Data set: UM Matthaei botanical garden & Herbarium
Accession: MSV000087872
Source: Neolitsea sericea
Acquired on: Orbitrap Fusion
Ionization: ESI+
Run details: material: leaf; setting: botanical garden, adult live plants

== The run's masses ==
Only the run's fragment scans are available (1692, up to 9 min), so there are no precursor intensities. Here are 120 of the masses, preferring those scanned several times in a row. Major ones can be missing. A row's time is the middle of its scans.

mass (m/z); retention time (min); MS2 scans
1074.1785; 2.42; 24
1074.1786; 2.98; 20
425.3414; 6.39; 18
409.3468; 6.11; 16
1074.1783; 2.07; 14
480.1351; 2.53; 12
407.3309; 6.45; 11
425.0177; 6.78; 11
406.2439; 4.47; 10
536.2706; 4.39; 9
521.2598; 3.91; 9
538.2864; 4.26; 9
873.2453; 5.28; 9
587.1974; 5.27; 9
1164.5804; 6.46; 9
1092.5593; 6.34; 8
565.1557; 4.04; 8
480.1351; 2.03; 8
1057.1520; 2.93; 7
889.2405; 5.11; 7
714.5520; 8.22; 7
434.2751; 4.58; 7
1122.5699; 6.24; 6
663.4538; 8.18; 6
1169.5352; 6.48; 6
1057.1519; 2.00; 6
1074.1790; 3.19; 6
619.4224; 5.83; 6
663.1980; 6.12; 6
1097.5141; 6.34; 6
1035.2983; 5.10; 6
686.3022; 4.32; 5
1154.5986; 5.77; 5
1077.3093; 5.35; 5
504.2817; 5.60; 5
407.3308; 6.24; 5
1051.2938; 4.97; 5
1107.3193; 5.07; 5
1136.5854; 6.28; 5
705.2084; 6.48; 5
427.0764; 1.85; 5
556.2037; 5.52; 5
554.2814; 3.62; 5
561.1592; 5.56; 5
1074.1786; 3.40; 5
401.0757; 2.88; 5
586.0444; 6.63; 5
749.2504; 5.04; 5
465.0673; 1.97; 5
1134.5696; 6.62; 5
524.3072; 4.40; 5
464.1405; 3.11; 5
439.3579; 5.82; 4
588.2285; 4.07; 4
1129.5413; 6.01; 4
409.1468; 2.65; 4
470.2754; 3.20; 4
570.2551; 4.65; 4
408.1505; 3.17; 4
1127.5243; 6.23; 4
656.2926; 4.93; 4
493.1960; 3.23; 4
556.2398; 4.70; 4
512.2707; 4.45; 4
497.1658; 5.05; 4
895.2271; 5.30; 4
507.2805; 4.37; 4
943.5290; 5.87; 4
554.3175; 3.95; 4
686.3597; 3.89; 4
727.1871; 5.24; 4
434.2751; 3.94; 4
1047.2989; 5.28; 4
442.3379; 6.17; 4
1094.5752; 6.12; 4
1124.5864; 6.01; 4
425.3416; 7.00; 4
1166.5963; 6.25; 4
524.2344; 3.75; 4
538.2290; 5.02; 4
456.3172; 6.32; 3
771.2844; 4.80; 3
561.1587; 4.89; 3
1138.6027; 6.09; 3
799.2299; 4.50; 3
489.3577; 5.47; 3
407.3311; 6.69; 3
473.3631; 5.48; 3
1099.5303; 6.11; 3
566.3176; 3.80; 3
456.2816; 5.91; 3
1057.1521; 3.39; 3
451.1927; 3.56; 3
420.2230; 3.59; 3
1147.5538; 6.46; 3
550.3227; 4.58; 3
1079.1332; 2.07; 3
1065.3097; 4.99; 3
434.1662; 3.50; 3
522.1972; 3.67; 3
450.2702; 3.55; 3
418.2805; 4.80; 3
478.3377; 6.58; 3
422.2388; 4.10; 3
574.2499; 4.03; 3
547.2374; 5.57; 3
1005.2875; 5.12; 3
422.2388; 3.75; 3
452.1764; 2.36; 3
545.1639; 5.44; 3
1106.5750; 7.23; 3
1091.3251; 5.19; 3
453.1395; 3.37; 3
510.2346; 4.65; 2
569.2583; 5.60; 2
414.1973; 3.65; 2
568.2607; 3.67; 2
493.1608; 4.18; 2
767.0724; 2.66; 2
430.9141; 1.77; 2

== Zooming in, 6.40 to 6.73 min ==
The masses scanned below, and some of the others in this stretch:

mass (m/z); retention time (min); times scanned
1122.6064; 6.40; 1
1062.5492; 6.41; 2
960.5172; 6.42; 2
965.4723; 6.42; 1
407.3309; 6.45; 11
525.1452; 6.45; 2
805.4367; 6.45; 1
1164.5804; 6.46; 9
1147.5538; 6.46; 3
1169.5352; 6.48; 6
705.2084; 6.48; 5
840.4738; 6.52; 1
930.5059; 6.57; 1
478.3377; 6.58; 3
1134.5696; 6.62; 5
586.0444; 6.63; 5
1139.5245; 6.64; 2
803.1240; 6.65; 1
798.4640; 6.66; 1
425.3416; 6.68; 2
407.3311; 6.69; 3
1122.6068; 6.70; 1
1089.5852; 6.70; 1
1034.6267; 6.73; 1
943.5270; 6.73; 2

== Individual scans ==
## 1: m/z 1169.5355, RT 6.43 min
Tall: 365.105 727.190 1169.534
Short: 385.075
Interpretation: C55H86NaO25+; most likely C55H86O25 as [M+Na]+. No structure assigned. Likely class: Prenol lipids.
Structure candidates for C55H86O25 [M+Na]+, most likely first: Camellioside B, CC(=O)OC1C(CO)OC(OC2C(OC3CCC4(C)C(CCC5(C)C4CC=C4C6CC(C)(C)CCC6(O)C(=O)CC45C)C3(C)C)OC(C(=O)O)C(O)C2OC2OC(CO)C(O)C(O)C2OC2OC(CO)C(O)C(O)C2O)C(O)C1O 0.45; Camellidin I, CC(=O)OC12CC(C)(C)CCC1C(=O)CC1(C)C2=CCC2C3(C)CCC(OC4OC(C(=O)O)C(OC5OC(CO)C(O)C(O)C5OC5OC(CO)C(O)C(O)C5O)C(O)C4OC4OC(CO)C(O)C(O)C4O)C(C)(C)C3CCC21C 0.09; CC(=O)OC12CC(C)(C)CCC1C(=O)CC1(C)C2=CCC2C3(C)CCC(OC4OC(C(=O)O)C(O)C(OC5OC(CO)C(O)C(O)C5OC5OC(CO)C(O)C(O)C5O)C4OC4OC(CO)C(O)C(O)C4O)C(C)(C)C3CCC21C 0.05; CC(=O)OC12CC(C)(C)CCC1C(=O)CC1(C)C2=CCC2C3(C)CCC(OC4OC(C(=O)O)C(OC5OC(CO)C(OC6OC(CO)C(O)C(O)C6O)C(O)C5O)C(O)C4OC4OC(CO)C(O)C(O)C4O)C(C)(C)C3CCC21C 0.03; not listed 0.38
Peak formulas, by exact mass: 365.105: C12H22NaO11+; 727.190: C26H40NaO22+; 1169.534: C55H86NaO25+ (precursor)

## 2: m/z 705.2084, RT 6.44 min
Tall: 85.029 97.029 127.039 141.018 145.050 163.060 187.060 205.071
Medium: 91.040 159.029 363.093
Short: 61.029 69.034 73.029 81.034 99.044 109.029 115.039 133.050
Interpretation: Composition C26H41O22+; not identified further. Likely class: Organooxygen compounds.
Peak formulas, by exact mass: 61.029: C2H5O2+; 73.029: C3H5O2+; 81.034: C5H5O+; 85.029: C4H5O2+; 91.040: C3H7O3+; 97.029: C5H5O2+; 127.039: C6H7O3+; 133.050: C5H9O4+; 141.018: C6H5O4+; 145.050: C6H9O4+; 159.029: C6H7O5+; 163.060: C6H11O5+; 187.060: C8H11O5+; 205.071: C8H13O6+; 363.093: C14H19O11+

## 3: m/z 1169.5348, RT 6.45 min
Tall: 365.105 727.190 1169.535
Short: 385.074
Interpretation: C55H86NaO25+; most likely C55H86O25 as [M+Na]+. No structure assigned.
Structure candidates for C55H86O25 [M+Na]+, most likely first: Camellioside B, CC(=O)OC1C(CO)OC(OC2C(OC3CCC4(C)C(CCC5(C)C4CC=C4C6CC(C)(C)CCC6(O)C(=O)CC45C)C3(C)C)OC(C(=O)O)C(O)C2OC2OC(CO)C(O)C(O)C2OC2OC(CO)C(O)C(O)C2O)C(O)C1O 0.45; Camellidin I, CC(=O)OC12CC(C)(C)CCC1C(=O)CC1(C)C2=CCC2C3(C)CCC(OC4OC(C(=O)O)C(OC5OC(CO)C(O)C(O)C5OC5OC(CO)C(O)C(O)C5O)C(O)C4OC4OC(CO)C(O)C(O)C4O)C(C)(C)C3CCC21C 0.09; CC(=O)OC12CC(C)(C)CCC1C(=O)CC1(C)C2=CCC2C3(C)CCC(OC4OC(C(=O)O)C(O)C(OC5OC(CO)C(O)C(O)C5OC5OC(CO)C(O)C(O)C5O)C4OC4OC(CO)C(O)C(O)C4O)C(C)(C)C3CCC21C 0.05; CC(=O)OC12CC(C)(C)CCC1C(=O)CC1(C)C2=CCC2C3(C)CCC(OC4OC(C(=O)O)C(OC5OC(CO)C(OC6OC(CO)C(O)C(O)C6O)C(O)C5O)C(O)C4OC4OC(CO)C(O)C(O)C4O)C(C)(C)C3CCC21C 0.03; not listed 0.38
Peak formulas, by exact mass: 365.105: C12H22NaO11+; 727.190: C26H40NaO22+; 1169.535: C55H86NaO25+ (precursor)

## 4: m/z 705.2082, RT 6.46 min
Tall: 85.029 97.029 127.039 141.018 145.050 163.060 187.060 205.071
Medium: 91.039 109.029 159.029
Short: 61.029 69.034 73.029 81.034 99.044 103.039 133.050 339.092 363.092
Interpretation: Composition C26H41O22+; not identified further.
Peak formulas, by exact mass: 81.034: C5H5O+; 85.029: C4H5O2+; 91.039: C3H7O3+; 97.029: C5H5O2+; 109.029: C6H5O2+; 127.039: C6H7O3+; 141.018: C6H5O4+; 145.050: C6H9O4+; 159.029: C6H7O5+; 163.060: C6H11O5+; 187.060: C8H11O5+; 205.071: C8H13O6+

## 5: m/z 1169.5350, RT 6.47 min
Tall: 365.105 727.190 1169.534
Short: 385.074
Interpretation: C55H86NaO25+; most likely C55H86O25 as [M+Na]+. No structure assigned.
Structure candidates for C55H86O25 [M+Na]+, most likely first: Camellioside B, CC(=O)OC1C(CO)OC(OC2C(OC3CCC4(C)C(CCC5(C)C4CC=C4C6CC(C)(C)CCC6(O)C(=O)CC45C)C3(C)C)OC(C(=O)O)C(O)C2OC2OC(CO)C(O)C(O)C2OC2OC(CO)C(O)C(O)C2O)C(O)C1O 0.45; Camellidin I, CC(=O)OC12CC(C)(C)CCC1C(=O)CC1(C)C2=CCC2C3(C)CCC(OC4OC(C(=O)O)C(OC5OC(CO)C(O)C(O)C5OC5OC(CO)C(O)C(O)C5O)C(O)C4OC4OC(CO)C(O)C(O)C4O)C(C)(C)C3CCC21C 0.09; CC(=O)OC12CC(C)(C)CCC1C(=O)CC1(C)C2=CCC2C3(C)CCC(OC4OC(C(=O)O)C(O)C(OC5OC(CO)C(O)C(O)C5OC5OC(CO)C(O)C(O)C5O)C4OC4OC(CO)C(O)C(O)C4O)C(C)(C)C3CCC21C 0.05; CC(=O)OC12CC(C)(C)CCC1C(=O)CC1(C)C2=CCC2C3(C)CCC(OC4OC(C(=O)O)C(OC5OC(CO)C(OC6OC(CO)C(O)C(O)C6O)C(O)C5O)C(O)C4OC4OC(CO)C(O)C(O)C4O)C(C)(C)C3CCC21C 0.03; not listed 0.38
Peak formulas, by exact mass: 365.105: C12H22NaO11+; 727.190: C26H40NaO22+; 1169.534: C55H86NaO25+ (precursor)

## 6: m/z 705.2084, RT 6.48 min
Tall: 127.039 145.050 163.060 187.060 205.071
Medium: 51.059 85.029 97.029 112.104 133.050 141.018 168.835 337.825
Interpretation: Composition C26H41O22+; not identified further.
Peak formulas, by exact mass: 85.029: C4H5O2+; 97.029: C5H5O2+; 127.039: C6H7O3+; 133.050: C5H9O4+; 141.018: C6H5O4+; 145.050: C6H9O4+; 163.060: C6H11O5+; 187.060: C8H11O5+; 205.071: C8H13O6+

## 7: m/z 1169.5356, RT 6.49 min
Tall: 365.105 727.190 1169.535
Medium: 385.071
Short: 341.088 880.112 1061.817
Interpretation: C55H86NaO25+; most likely C55H86O25 as [M+Na]+. No structure assigned.
Structure candidates for C55H86O25 [M+Na]+, most likely first: Camellioside B, CC(=O)OC1C(CO)OC(OC2C(OC3CCC4(C)C(CCC5(C)C4CC=C4C6CC(C)(C)CCC6(O)C(=O)CC45C)C3(C)C)OC(C(=O)O)C(O)C2OC2OC(CO)C(O)C(O)C2OC2OC(CO)C(O)C(O)C2O)C(O)C1O 0.45; Camellidin I, CC(=O)OC12CC(C)(C)CCC1C(=O)CC1(C)C2=CCC2C3(C)CCC(OC4OC(C(=O)O)C(OC5OC(CO)C(O)C(O)C5OC5OC(CO)C(O)C(O)C5O)C(O)C4OC4OC(CO)C(O)C(O)C4O)C(C)(C)C3CCC21C 0.09; CC(=O)OC12CC(C)(C)CCC1C(=O)CC1(C)C2=CCC2C3(C)CCC(OC4OC(C(=O)O)C(O)C(OC5OC(CO)C(O)C(O)C5OC5OC(CO)C(O)C(O)C5O)C4OC4OC(CO)C(O)C(O)C4O)C(C)(C)C3CCC21C 0.05; CC(=O)OC12CC(C)(C)CCC1C(=O)CC1(C)C2=CCC2C3(C)CCC(OC4OC(C(=O)O)C(OC5OC(CO)C(OC6OC(CO)C(O)C(O)C6O)C(O)C5O)C(O)C4OC4OC(CO)C(O)C(O)C4O)C(C)(C)C3CCC21C 0.03; not listed 0.38
Peak formulas, by exact mass: 365.105: C12H22NaO11+; 385.071: C23H13O6+; 727.190: C26H40NaO22+; 1169.535: C55H86NaO25+ (precursor)

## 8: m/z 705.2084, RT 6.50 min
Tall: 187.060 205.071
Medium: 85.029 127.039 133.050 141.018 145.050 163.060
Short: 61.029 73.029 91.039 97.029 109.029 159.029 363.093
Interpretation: Composition C26H41O22+; not identified further.
Peak formulas, by exact mass: 85.029: C4H5O2+; 109.029: C6H5O2+; 127.039: C6H7O3+; 133.050: C5H9O4+; 141.018: C6H5O4+; 145.050: C6H9O4+; 163.060: C6H11O5+; 187.060: C8H11O5+; 205.071: C8H13O6+

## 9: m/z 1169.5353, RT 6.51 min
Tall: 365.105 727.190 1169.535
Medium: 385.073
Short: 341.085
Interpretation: C55H86NaO25+; most likely C55H86O25 as [M+Na]+. No structure assigned.
Structure candidates for C55H86O25 [M+Na]+, most likely first: Camellioside B, CC(=O)OC1C(CO)OC(OC2C(OC3CCC4(C)C(CCC5(C)C4CC=C4C6CC(C)(C)CCC6(O)C(=O)CC45C)C3(C)C)OC(C(=O)O)C(O)C2OC2OC(CO)C(O)C(O)C2OC2OC(CO)C(O)C(O)C2O)C(O)C1O 0.45; Camellidin I, CC(=O)OC12CC(C)(C)CCC1C(=O)CC1(C)C2=CCC2C3(C)CCC(OC4OC(C(=O)O)C(OC5OC(CO)C(O)C(O)C5OC5OC(CO)C(O)C(O)C5O)C(O)C4OC4OC(CO)C(O)C(O)C4O)C(C)(C)C3CCC21C 0.09; CC(=O)OC12CC(C)(C)CCC1C(=O)CC1(C)C2=CCC2C3(C)CCC(OC4OC(C(=O)O)C(O)C(OC5OC(CO)C(O)C(O)C5OC5OC(CO)C(O)C(O)C5O)C4OC4OC(CO)C(O)C(O)C4O)C(C)(C)C3CCC21C 0.05; CC(=O)OC12CC(C)(C)CCC1C(=O)CC1(C)C2=CCC2C3(C)CCC(OC4OC(C(=O)O)C(OC5OC(CO)C(OC6OC(CO)C(O)C(O)C6O)C(O)C5O)C(O)C4OC4OC(CO)C(O)C(O)C4O)C(C)(C)C3CCC21C 0.03; not listed 0.38
Peak formulas, by exact mass: 365.105: C12H22NaO11+; 727.190: C26H40NaO22+; 1169.535: C55H86NaO25+ (precursor)

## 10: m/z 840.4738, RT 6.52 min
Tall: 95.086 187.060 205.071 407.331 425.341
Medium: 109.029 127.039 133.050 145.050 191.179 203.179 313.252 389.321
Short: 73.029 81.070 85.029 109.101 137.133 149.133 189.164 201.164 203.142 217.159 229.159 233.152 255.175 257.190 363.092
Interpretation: C43H70NO15+; most likely C43H66O15 as [M+NH4]+. No structure assigned.
Peak formulas, by exact mass: 95.086: C7H11+; 109.029: C6H5O2+; 127.039: C6H7O3+; 133.050: C5H9O4+; 145.050: C6H9O4+; 149.133: C11H17+; 187.060: C8H11O5+; 191.179: C14H23+; 203.179: C15H23+; 205.071: C8H13O6+; 217.159: C15H21O+; 313.252: C22H33O+; 389.321: C29H41+; 407.331: C29H43O+; 425.341: C29H45O2+

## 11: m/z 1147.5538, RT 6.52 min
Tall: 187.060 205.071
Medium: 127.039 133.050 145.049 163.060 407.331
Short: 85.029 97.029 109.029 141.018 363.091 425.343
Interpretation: Comes out with scan 1, and together they fit one molecule, C55H86O25, as [M+Na]+ there and [M+H]+ here. [M+H]+ of C55H86O25; a weak lead is Camellioside B, CC(=O)OC1C(CO)OC(OC2C(OC3CCC4(C)C(CCC5(C)C4CC=C4C6CC(C)(C)CCC6(O)C(=O)CC45C)C3(C)C)OC(C(=O)O)C(O)C2OC2OC(CO)C(O)C(O)C2OC2OC(CO)C(O)C(O)C2O)C(O)C1O or something close to it.
Structure candidates for C55H86O25 [M+H]+, most likely first: Camellioside B, CC(=O)OC1C(CO)OC(OC2C(OC3CCC4(C)C(CCC5(C)C4CC=C4C6CC(C)(C)CCC6(O)C(=O)CC45C)C3(C)C)OC(C(=O)O)C(O)C2OC2OC(CO)C(O)C(O)C2OC2OC(CO)C(O)C(O)C2O)C(O)C1O 0.10; not listed 0.90
Peak formulas, by exact mass: 85.029: C4H5O2+; 127.039: C6H7O3+; 133.050: C5H9O4+; 141.018: C6H5O4+; 145.049: C6H9O4+; 163.060: C6H11O5+; 187.060: C8H11O5+; 205.071: C8H13O6+; 407.331: C29H43O+

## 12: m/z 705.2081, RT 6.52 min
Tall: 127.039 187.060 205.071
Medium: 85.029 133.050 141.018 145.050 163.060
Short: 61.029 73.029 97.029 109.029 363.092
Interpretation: Composition C26H41O22+; not identified further.
Peak formulas, by exact mass: 73.029: C3H5O2+; 85.029: C4H5O2+; 109.029: C6H5O2+; 127.039: C6H7O3+; 133.050: C5H9O4+; 141.018: C6H5O4+; 145.050: C6H9O4+; 163.060: C6H11O5+; 187.060: C8H11O5+; 205.071: C8H13O6+

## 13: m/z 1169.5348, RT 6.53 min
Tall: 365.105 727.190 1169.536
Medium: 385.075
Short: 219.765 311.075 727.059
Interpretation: Appears at about the same time as scan 11, and together they fit one molecule, C55H86O25, as [M+H]+ there and [M+Na]+ here. So this ion is probably C55H86NaO25+.
Structure candidates for C55H86O25 [M+Na]+, most likely first: Camellioside B, CC(=O)OC1C(CO)OC(OC2C(OC3CCC4(C)C(CCC5(C)C4CC=C4C6CC(C)(C)CCC6(O)C(=O)CC45C)C3(C)C)OC(C(=O)O)C(O)C2OC2OC(CO)C(O)C(O)C2OC2OC(CO)C(O)C(O)C2O)C(O)C1O 0.45; Camellidin I, CC(=O)OC12CC(C)(C)CCC1C(=O)CC1(C)C2=CCC2C3(C)CCC(OC4OC(C(=O)O)C(OC5OC(CO)C(O)C(O)C5OC5OC(CO)C(O)C(O)C5O)C(O)C4OC4OC(CO)C(O)C(O)C4O)C(C)(C)C3CCC21C 0.09; CC(=O)OC12CC(C)(C)CCC1C(=O)CC1(C)C2=CCC2C3(C)CCC(OC4OC(C(=O)O)C(O)C(OC5OC(CO)C(O)C(O)C5OC5OC(CO)C(O)C(O)C5O)C4OC4OC(CO)C(O)C(O)C4O)C(C)(C)C3CCC21C 0.05; CC(=O)OC12CC(C)(C)CCC1C(=O)CC1(C)C2=CCC2C3(C)CCC(OC4OC(C(=O)O)C(OC5OC(CO)C(OC6OC(CO)C(O)C(O)C6O)C(O)C5O)C(O)C4OC4OC(CO)C(O)C(O)C4O)C(C)(C)C3CCC21C 0.03; not listed 0.38
Peak formulas, by exact mass: 365.105: C12H22NaO11+; 385.075: C14H18NaO11+; 727.190: C26H40NaO22+; 1169.536: C55H86NaO25+ (precursor)

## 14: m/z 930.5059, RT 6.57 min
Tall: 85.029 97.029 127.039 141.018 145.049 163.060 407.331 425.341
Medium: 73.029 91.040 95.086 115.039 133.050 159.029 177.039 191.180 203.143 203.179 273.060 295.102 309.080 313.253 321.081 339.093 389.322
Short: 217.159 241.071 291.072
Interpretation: C46H76NO18+; most likely C46H72O18 as [M+NH4]+. No structure assigned. Likely class: Prenol lipids.
Peak formulas, by exact mass: 73.029: C3H5O2+; 85.029: C4H5O2+; 91.040: C3H7O3+; 95.086: C7H11+; 97.029: C5H5O2+; 115.039: C5H7O3+; 127.039: C6H7O3+; 133.050: C5H9O4+; 141.018: C6H5O4+; 145.049: C6H9O4+; 159.029: C6H7O5+; 163.060: C6H11O5+; 177.039: C6H9O6+; 191.180: C14H23+; 203.143: C14H19O+; 203.179: C15H23+; 217.159: C15H21O+; 241.071: C11H13O6+; 273.060: C11H13O8+; 291.072: C11H15O9+; 313.253: C22H33O+; 321.081: C12H17O10+; 339.093: C12H19O11+; 389.322: C29H41+; 407.331: C29H43O+; 425.341: C29H45O2+

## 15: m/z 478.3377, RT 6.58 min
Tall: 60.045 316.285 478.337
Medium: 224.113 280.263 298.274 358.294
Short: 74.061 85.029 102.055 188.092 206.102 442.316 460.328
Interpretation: A weak lead: HexCer 18:0;O2, C24H47NO8, [M+H]+.
Peak formulas, by exact mass: 60.045: C2H6NO+; 224.113: C8H18NO6+; 280.263: C18H34NO+; 298.274: C18H36NO2+; 316.285: C18H38NO3+; 358.294: C20H40NO4+; 460.328: C24H46NO7+ (H2O lost); 478.337: C24H48NO8+ (precursor)

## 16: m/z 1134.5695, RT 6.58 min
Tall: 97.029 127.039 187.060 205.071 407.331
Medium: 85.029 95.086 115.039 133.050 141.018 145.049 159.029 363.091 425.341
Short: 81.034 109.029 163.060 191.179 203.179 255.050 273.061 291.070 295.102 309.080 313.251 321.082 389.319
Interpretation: C54H88NO24+; most likely C54H84O24 as [M+NH4]+. No structure assigned.
Peak formulas, by exact mass: 85.029: C4H5O2+; 95.086: C7H11+; 97.029: C5H5O2+; 115.039: C5H7O3+; 127.039: C6H7O3+; 133.050: C5H9O4+; 141.018: C6H5O4+; 145.049: C6H9O4+; 159.029: C6H7O5+; 187.060: C8H11O5+; 191.179: C14H23+; 205.071: C8H13O6+; 407.331: C29H43O+; 425.341: C29H45O2+

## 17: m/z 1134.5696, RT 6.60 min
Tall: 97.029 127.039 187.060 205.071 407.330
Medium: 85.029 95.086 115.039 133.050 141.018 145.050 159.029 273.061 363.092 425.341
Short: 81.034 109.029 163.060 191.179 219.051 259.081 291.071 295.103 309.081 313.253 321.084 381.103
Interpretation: C54H88NO24+; most likely C54H84O24 as [M+NH4]+. No structure assigned. Likely class: Prenol lipids.
Peak formulas, by exact mass: 85.029: C4H5O2+; 95.086: C7H11+; 97.029: C5H5O2+; 115.039: C5H7O3+; 127.039: C6H7O3+; 133.050: C5H9O4+; 141.018: C6H5O4+; 145.050: C6H9O4+; 159.029: C6H7O5+; 187.060: C8H11O5+; 205.071: C8H13O6+; 273.061: C11H13O8+; 363.092: C14H19O11+; 407.330: C29H43O+; 425.341: C29H45O2+

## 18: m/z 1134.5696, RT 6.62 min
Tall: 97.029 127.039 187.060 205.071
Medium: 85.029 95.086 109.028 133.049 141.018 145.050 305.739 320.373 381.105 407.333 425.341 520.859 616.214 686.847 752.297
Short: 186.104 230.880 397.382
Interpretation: C54H88NO24+; most likely C54H84O24 as [M+NH4]+. No structure assigned. Likely class: Prenol lipids.
Peak formulas, by exact mass: 85.029: C4H5O2+; 95.086: C7H11+; 97.029: C5H5O2+; 109.028: C6H5O2+; 127.039: C6H7O3+; 133.049: C5H9O4+; 141.018: C6H5O4+; 145.050: C6H9O4+; 187.060: C8H11O5+; 205.071: C8H13O6+; 425.341: C29H45O2+; 752.297: C32H50NO19+

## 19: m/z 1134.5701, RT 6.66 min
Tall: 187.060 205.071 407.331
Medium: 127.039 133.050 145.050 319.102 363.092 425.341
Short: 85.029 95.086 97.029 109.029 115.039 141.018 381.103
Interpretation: C54H88NO24+; most likely C54H84O24 as [M+NH4]+. No structure assigned.
Peak formulas, by exact mass: 85.029: C4H5O2+; 97.029: C5H5O2+; 127.039: C6H7O3+; 133.050: C5H9O4+; 145.050: C6H9O4+; 187.060: C8H11O5+; 205.071: C8H13O6+; 319.102: C13H19O9+; 363.092: C14H19O11+; 407.331: C29H43O+; 425.341: C29H45O2+

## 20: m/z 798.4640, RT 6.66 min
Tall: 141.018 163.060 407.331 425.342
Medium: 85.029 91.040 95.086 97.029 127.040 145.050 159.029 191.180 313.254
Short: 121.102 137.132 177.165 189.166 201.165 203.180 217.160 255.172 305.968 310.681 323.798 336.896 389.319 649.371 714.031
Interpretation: C41H68NO14+; most likely C41H64O14 as [M+NH4]+. No structure assigned.
Peak formulas, by exact mass: 85.029: C4H5O2+; 91.040: C3H7O3+; 95.086: C7H11+; 97.029: C5H5O2+; 127.040: C6H7O3+; 141.018: C6H5O4+; 145.050: C6H9O4+; 159.029: C6H7O5+; 163.060: C6H11O5+; 191.180: C14H23+; 203.180: C15H23+; 313.254: C22H33O+; 407.331: C29H43O+; 425.342: C29H45O2+

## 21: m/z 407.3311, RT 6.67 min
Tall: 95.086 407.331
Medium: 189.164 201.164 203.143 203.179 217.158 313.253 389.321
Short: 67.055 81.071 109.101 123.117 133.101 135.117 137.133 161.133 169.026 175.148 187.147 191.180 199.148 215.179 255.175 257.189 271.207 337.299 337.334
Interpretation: Composition C29H43O+; not identified further.
Peak formulas, by exact mass: 95.086: C7H11+; 109.101: C8H13+; 123.117: C9H15+; 135.117: C10H15+; 137.133: C10H17+; 161.133: C12H17+; 175.148: C13H19+; 189.164: C14H21+; 199.148: C15H19+; 201.164: C15H21+; 203.143: C14H19O+; 203.179: C15H23+; 215.179: C16H23+; 217.158: C15H21O+; 257.189: C18H25O+; 271.207: C19H27O+; 313.253: C22H33O+ (C7H10 lost); 389.321: C29H41+ (H2O lost); 407.331: C29H43O+ (precursor)

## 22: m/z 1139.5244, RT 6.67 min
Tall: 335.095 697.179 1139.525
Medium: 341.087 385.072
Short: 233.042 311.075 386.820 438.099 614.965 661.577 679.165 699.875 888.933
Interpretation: Appears at about the same time as scan 16, and together they fit one molecule, C54H84O24, as [M+NH4]+ there and [M+Na]+ here. [M+Na]+ of C54H84O24; a weak lead is CC(=O)OC1C(CO)OC(OC2C(OC3CCC4(C)C(CCC5(C)C4CC=C4C6CC(C)(C)CCC6(O)C(=O)CC45C)C3(C)C)OC(C(=O)O)C(O)C2OC2OC(CO)C(O)C(O)C2OC2OCC(O)C(O)C2O)C(O)C1O or something close to it.
Structure candidates for C54H84O24 [M+Na]+, most likely first: CC(=O)OC1C(CO)OC(OC2C(OC3CCC4(C)C(CCC5(C)C4CC=C4C6CC(C)(C)CCC6(O)C(=O)CC45C)C3(C)C)OC(C(=O)O)C(O)C2OC2OC(CO)C(O)C(O)C2OC2OCC(O)C(O)C2O)C(O)C1O 0.10; not listed 0.90
Peak formulas, by exact mass: 335.095: C11H20NaO10+; 341.087: C15H17O9+; 697.179: C25H38NaO21+; 1139.525: C54H84NaO24+ (precursor)

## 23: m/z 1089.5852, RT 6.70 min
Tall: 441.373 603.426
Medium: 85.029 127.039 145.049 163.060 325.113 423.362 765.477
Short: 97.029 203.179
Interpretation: Composition C54H89O22+; not identified further.
Peak formulas, by exact mass: 85.029: C4H5O2+; 127.039: C6H7O3+; 145.049: C6H9O4+; 163.060: C6H11O5+; 325.113: C12H21O10+; 423.362: C30H47O+; 441.373: C30H49O2+; 603.426: C36H59O7+; 765.477: C42H69O12+

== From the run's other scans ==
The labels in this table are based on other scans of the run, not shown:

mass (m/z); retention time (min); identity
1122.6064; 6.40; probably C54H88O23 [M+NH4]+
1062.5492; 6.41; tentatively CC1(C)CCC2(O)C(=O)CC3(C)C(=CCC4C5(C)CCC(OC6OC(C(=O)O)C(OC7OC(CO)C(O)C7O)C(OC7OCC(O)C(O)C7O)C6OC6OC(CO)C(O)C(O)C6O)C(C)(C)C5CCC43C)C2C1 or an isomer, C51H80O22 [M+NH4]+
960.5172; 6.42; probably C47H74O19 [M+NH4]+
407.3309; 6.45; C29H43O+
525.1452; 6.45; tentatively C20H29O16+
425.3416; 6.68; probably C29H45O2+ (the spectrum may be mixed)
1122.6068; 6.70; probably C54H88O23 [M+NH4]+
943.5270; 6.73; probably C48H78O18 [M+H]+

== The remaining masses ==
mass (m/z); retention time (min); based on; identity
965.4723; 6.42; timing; probably [M+Na]+ of the molecule that gives 960.5172 (C47H74O19)
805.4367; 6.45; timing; probably [M+H-H2O]+ of the molecule that gives 840.4738 (C43H66O15)
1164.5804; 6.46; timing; probably [M+NH4]+ of the molecule that gives 1147.5538 (tentatively Camellioside B or an isomer)
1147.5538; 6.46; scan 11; tentatively Camellioside B or an isomer, C55H86O25 [M+H]+
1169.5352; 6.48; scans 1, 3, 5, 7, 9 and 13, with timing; probably [M+Na]+ of the molecule that gives 1147.5538 (tentatively Camellioside B or an isomer)
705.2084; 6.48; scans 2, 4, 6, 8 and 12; C26H41O22+
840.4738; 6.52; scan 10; probably C43H66O15 [M+NH4]+
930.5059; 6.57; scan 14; probably C46H72O18 [M+NH4]+
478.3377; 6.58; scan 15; tentatively HexCer 18:0;O2, C24H47NO8 [M+H]+
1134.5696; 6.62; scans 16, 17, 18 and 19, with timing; probably [M+NH4]+ of the molecule that gives 1139.5245 (C54H84O24)
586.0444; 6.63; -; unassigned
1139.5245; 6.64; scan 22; tentatively CC(=O)OC1C(CO)OC(OC2C(OC3CCC4(C)C(CCC5(C)C4CC=C4C6CC(C)(C)CCC6(O)C(=O)CC45C)C3(C)C)OC(C(=O)O)C(O)C2OC2OC(CO)C(O)C(O)C2OC2OCC(O)C(O)C2O)C(O)C1O or an isomer, C54H84O24 [M+Na]+
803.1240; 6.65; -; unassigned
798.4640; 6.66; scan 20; probably C41H64O14 [M+NH4]+
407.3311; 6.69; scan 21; C29H43O+
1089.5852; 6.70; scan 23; C54H89O22+
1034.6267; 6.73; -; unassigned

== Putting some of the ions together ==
- At 6.42 min, 2 masses probably come from one molecule, C47H74O19: 960.5172 [M+NH4]+ and 965.4723 [M+Na]+.
- At 6.46 min, 3 masses probably come from one molecule, tentatively Camellioside B or an isomer (C55H86O25): 1147.5538 [M+H]+, 1169.5352 [M+Na]+ and 1164.5804 [M+NH4]+.
- At 6.52 min, 2 masses probably come from one molecule, C43H66O15: 840.4738 [M+NH4]+ and 805.4367 [M+H-H2O]+.
- At 6.64 min, 2 masses probably come from one molecule, tentatively CC(=O)OC1C(CO)OC(OC2C(OC3CCC4(C)C(CCC5(C)C4CC=C4C6CC(C)(C)CCC6(O)C(=O)CC45C)C3(C)C)OC(C(=O)O)C(O)C2OC2OC(CO)C(O)C(O)C2OC2OCC(O)C(O)C2O)C(O)C1O or an isomer (C54H84O24): 1139.5245 [M+Na]+ and 1134.5696 [M+NH4]+.